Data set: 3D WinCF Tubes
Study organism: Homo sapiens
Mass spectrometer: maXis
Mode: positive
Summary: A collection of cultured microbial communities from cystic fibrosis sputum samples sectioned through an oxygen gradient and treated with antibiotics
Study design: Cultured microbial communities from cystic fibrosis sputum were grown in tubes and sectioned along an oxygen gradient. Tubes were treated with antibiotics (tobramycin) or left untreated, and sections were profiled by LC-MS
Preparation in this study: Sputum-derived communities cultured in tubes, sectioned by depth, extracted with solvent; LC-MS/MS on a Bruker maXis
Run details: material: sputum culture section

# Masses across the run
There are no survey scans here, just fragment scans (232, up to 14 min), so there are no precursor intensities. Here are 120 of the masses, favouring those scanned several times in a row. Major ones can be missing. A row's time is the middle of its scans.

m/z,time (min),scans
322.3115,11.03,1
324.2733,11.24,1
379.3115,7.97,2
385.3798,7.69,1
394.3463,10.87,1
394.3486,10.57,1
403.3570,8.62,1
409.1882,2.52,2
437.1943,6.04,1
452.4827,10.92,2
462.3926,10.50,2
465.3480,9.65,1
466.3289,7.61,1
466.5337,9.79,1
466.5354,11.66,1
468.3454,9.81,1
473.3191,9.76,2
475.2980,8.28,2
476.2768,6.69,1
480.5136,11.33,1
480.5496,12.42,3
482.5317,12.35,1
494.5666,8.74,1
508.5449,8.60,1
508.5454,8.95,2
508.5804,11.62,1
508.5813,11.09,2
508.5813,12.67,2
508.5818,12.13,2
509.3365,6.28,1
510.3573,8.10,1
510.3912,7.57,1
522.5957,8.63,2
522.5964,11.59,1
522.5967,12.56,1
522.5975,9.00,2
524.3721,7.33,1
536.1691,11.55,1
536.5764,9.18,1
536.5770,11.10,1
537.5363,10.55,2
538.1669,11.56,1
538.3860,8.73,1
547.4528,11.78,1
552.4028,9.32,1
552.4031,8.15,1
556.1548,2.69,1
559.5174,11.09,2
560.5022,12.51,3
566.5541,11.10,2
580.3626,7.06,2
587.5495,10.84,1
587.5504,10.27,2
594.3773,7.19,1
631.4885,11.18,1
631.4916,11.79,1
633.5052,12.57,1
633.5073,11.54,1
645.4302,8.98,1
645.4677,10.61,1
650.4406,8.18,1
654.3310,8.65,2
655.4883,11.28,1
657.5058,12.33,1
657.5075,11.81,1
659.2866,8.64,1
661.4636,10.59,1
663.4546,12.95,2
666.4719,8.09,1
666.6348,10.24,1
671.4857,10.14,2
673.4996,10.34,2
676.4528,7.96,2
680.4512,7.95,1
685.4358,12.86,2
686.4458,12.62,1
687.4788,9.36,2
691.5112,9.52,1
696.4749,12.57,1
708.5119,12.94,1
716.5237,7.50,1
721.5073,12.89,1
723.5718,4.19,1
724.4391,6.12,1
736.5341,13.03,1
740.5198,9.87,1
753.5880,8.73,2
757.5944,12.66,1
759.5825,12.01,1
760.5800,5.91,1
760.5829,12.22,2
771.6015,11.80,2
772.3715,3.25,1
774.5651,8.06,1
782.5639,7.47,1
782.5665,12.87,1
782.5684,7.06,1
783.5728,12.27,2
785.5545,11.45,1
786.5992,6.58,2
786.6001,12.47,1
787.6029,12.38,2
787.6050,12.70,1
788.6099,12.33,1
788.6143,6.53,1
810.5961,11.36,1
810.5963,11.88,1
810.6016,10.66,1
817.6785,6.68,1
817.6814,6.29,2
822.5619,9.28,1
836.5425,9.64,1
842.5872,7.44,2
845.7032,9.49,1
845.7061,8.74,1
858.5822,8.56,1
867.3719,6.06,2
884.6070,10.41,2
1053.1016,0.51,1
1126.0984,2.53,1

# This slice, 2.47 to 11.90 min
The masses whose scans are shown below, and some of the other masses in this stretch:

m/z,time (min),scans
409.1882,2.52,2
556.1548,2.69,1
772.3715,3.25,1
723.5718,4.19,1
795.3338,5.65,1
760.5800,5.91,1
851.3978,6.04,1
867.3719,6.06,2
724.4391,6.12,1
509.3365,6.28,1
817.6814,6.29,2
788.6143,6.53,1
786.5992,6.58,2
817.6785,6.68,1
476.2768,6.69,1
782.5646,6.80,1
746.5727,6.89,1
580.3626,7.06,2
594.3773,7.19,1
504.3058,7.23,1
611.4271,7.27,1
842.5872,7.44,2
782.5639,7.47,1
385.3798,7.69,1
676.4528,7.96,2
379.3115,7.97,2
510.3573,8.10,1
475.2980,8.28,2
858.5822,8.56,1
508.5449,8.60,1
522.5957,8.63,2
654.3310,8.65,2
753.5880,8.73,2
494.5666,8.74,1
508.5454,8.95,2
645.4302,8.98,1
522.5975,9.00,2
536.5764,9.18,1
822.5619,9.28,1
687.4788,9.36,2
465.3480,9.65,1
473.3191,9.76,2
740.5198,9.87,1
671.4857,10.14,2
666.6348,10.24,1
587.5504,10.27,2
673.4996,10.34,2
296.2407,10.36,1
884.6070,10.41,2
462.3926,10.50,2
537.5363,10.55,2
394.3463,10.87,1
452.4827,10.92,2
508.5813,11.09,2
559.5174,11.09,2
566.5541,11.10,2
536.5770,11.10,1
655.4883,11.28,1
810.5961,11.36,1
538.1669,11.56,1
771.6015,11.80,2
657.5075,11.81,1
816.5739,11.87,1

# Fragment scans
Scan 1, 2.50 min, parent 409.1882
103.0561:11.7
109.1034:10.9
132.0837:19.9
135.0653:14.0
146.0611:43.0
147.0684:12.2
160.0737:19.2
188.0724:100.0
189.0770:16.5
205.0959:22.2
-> C22H25N4O4+; most likely C22H24N4O4 as [M+H]+. No structure assigned.

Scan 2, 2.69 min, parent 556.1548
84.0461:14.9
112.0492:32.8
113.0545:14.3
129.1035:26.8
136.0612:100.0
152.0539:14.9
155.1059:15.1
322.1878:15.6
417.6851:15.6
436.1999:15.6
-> Ion formula probably C20H27N7O10P+.
Annotated peaks:
- 112.0492 C4H6N3O+
- 152.0539 C4H10NO5+
Ranked candidates for C20H26N7O10P [M+H]+:
- 45% Cc1cn(C2CC(OP(=O)(O)OCC3OC(n4cnc5c(N)ncnc54)CC3O)C(CO)O2)c(=O)[nH]c1=O
- 55% not listed

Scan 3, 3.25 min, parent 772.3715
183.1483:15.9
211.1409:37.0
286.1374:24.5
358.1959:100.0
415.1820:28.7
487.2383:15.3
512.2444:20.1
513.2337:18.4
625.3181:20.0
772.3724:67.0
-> C33H54N7O14+; most likely C33H53N7O14 as [M+H]+. No structure assigned. A better scan would help confirm this.
Annotated peaks:
- 183.1483 C10H19N2O+
- 211.1409 C6H19N4O4+
- 772.3724 C33H54N7O14+ (precursor)

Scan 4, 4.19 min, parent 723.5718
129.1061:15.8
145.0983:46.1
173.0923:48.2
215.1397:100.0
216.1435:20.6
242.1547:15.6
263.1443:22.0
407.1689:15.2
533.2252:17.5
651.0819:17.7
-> No confident formula. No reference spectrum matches.

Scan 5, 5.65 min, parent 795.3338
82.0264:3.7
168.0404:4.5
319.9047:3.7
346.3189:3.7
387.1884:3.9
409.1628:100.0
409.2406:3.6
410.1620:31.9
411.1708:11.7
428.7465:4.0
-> Ion formula probably C44H52NaO12+. Another ion of the same compound would help confirm this.

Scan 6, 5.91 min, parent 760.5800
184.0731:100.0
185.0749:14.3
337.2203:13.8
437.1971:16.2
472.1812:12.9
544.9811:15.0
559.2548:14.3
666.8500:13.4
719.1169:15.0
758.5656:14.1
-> Ion formula C42H83NO8P+; adduct and structure open. A better scan would help confirm this. Much of the strong signal is not assigned to this ion.

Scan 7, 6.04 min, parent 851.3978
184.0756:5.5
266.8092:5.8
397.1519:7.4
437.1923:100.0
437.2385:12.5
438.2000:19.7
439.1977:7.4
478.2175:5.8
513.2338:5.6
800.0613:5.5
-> Ion formula probably C48H60NaO12+. A better scan would help confirm this.
Annotated peaks:
- 397.1519 C28H22NaO+
- 437.2385 C20H37O10+
- 439.1977 C22H31O9+

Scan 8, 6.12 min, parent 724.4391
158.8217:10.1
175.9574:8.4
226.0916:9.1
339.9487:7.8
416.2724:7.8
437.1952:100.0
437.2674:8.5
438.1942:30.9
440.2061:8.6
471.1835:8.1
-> Candidate ion formulas, none certain: C35H67NO12P+ 0.12. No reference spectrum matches.

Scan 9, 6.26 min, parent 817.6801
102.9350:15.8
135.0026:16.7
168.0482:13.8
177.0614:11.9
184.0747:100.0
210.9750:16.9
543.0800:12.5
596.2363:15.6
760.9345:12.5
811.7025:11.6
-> Ion formula probably C46H94N2O7P+. A better scan would help confirm this.

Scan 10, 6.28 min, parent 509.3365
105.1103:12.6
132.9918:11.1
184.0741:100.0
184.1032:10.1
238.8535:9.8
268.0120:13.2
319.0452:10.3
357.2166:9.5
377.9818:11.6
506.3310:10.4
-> Ion formula probably C24H50N2O7P+. A better scan would help confirm this.
Annotated peaks:
- 357.2166 C14H34N2O6P+
Ranked candidates for C24H49N2O7P [M+H]+:
- 24% CCCCCCCCCCCCCCCC(=O)NC(COP(=O)([O-])OCC[N+](C)(C)C)C(=O)O
- 76% not listed

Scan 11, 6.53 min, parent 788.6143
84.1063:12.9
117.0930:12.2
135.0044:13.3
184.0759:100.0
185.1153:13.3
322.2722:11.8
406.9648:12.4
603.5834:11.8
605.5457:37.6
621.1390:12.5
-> C44H87NO8P+; most likely C44H86NO8P as [M+H]+. No structure assigned.
Annotated peaks:
- 185.1153 C10H17O3+
- 322.2722 C20H36NO2+
- 603.5834 C37H80O3P+
- 605.5457 C39H73O4+

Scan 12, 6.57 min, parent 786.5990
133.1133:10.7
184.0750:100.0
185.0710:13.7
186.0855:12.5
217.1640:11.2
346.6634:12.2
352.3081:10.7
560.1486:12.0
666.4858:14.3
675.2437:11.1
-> Ion formula probably C44H85NO8P+.

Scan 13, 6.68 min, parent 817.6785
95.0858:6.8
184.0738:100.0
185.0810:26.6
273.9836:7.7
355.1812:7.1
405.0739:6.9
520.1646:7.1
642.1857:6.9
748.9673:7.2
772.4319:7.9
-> A weak lead: PC O-38:2, C46H90NO7P, [M+NH4]+.
Annotated peaks:
- 95.0858 C7H11+
- 185.0810 C9H13O4+

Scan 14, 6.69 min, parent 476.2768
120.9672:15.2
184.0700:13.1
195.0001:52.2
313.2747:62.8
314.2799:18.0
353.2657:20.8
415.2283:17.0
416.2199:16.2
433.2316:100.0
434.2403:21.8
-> A weak lead: LPE 16:0, C21H44NO7P, [M+Na]+.
Annotated peaks:
- 120.9672 C2H2O4P+
- 313.2747 C19H37O3+
- 353.2657 C19H38NaO4+
- 433.2316 C19H39NaO7P+ loss of C2H5N

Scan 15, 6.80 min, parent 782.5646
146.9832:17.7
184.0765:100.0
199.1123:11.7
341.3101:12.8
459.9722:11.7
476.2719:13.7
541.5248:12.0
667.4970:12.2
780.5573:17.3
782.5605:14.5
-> A weak lead: PC 36:4, C44H80NO8P, [M+H]+.
Annotated peaks:
- 146.9832 C4H4O4P+
- 199.1123 C14H15O+
- 476.2719 C23H43NO7P+

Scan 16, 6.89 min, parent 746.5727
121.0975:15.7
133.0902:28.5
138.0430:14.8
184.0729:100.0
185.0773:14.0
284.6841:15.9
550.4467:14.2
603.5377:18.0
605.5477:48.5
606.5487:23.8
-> Ion formula probably C41H81NO8P+.

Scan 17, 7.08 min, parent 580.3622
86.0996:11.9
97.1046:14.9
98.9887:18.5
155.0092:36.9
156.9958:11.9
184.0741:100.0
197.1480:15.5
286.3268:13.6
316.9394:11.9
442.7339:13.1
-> Ion formula probably C28H55NO9P+.
Annotated peaks:
- 155.0092 C3H8O5P+

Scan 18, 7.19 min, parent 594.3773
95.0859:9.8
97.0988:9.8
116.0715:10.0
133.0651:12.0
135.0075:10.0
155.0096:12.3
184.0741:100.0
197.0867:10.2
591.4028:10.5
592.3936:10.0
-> Ion formula probably C29H57NO9P+.
Annotated peaks:
- 95.0859 C7H11+
- 116.0715 C5H10NO2+
- 133.0651 C9H9O+
- 155.0096 C3H8O5P+

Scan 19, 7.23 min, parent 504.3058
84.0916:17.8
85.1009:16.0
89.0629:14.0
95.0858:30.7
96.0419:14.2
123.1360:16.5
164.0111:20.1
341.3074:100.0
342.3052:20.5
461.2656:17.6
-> Ion formula probably C23H48NNaO7P+. A better scan would help confirm this.

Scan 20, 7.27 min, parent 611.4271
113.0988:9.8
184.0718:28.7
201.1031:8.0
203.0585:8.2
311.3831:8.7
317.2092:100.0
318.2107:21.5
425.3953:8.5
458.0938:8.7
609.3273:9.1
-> Ion formula probably C36H60NaO6+. A better scan would help confirm this.
Annotated peaks:
- 425.3953 C27H53O3+

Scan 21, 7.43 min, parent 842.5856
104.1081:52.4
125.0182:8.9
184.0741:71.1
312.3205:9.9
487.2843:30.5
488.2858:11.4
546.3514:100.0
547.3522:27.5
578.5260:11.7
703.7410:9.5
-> Ion formula probably C46H85NO10P+.
Annotated peaks:
- 546.3514 C28H53NO7P+

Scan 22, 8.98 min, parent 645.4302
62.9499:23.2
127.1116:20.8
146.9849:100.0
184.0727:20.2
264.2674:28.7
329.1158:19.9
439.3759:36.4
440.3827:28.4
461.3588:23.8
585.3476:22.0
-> No confident formula. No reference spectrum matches.

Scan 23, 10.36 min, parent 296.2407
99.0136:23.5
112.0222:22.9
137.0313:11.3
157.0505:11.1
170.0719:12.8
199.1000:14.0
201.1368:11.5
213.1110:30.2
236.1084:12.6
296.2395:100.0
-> No confident formula. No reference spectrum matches.

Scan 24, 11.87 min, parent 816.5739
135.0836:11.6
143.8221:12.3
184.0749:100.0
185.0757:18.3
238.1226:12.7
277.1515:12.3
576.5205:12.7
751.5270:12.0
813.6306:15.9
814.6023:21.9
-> A weak lead: PC 36:3;O2, C44H82NO10P, [M+H]+.
Annotated peaks:
- 238.1226 C16H16NO+

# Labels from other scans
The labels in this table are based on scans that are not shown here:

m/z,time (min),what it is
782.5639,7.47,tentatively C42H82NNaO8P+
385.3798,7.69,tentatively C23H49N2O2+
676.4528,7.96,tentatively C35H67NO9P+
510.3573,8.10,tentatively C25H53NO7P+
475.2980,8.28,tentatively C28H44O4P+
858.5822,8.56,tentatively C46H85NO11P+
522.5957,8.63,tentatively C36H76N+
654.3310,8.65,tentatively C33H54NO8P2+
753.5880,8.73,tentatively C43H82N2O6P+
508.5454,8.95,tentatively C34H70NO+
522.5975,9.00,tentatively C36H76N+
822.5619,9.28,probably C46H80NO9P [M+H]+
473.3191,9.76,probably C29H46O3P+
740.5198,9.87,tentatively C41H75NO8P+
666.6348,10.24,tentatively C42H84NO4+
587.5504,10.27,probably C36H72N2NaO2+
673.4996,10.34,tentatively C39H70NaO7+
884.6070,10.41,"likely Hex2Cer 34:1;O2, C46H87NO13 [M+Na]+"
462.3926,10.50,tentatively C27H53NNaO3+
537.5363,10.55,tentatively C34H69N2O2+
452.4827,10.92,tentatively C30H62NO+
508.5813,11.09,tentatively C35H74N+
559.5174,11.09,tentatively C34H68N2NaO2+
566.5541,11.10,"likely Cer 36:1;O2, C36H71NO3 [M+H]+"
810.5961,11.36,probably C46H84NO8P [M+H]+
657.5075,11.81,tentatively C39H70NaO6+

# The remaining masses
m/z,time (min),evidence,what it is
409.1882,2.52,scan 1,probably C22H24N4O4 [M+H]+
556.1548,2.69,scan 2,tentatively C20H27N7O10P+
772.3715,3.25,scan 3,probably C33H53N7O14 [M+H]+
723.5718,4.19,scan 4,unlabelled
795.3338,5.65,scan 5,tentatively C44H52NaO12+
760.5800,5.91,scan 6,probably C42H83NO8P+ (the spectrum may be mixed)
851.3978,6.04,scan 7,tentatively C48H60NaO12+
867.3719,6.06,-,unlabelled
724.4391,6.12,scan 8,unlabelled
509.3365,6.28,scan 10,tentatively C24H50N2O7P+
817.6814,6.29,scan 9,tentatively C46H94N2O7P+
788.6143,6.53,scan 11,probably C44H86NO8P [M+H]+
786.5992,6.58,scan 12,tentatively C44H85NO8P+
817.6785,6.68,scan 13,"tentatively PC O-38:2, C46H90NO7P [M+NH4]+"
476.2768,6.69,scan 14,"tentatively LPE 16:0, C21H44NO7P [M+Na]+"
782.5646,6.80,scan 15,"tentatively PC 36:4, C44H80NO8P [M+H]+"
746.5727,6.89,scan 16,tentatively C41H81NO8P+
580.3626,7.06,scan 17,tentatively C28H55NO9P+
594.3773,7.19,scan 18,tentatively C29H57NO9P+
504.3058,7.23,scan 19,tentatively C23H48NNaO7P+
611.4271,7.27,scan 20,tentatively C36H60NaO6+
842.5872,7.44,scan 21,tentatively C46H85NO10P+
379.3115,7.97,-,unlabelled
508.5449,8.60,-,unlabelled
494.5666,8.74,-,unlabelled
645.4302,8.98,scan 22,unlabelled
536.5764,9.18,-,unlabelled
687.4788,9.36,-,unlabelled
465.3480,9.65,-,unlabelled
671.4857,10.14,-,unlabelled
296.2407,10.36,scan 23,unlabelled
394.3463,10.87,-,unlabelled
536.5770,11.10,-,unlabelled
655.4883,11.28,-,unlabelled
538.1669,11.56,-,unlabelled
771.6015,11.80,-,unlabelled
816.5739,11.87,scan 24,"tentatively PC 36:3;O2, C44H82NO10P [M+H]+"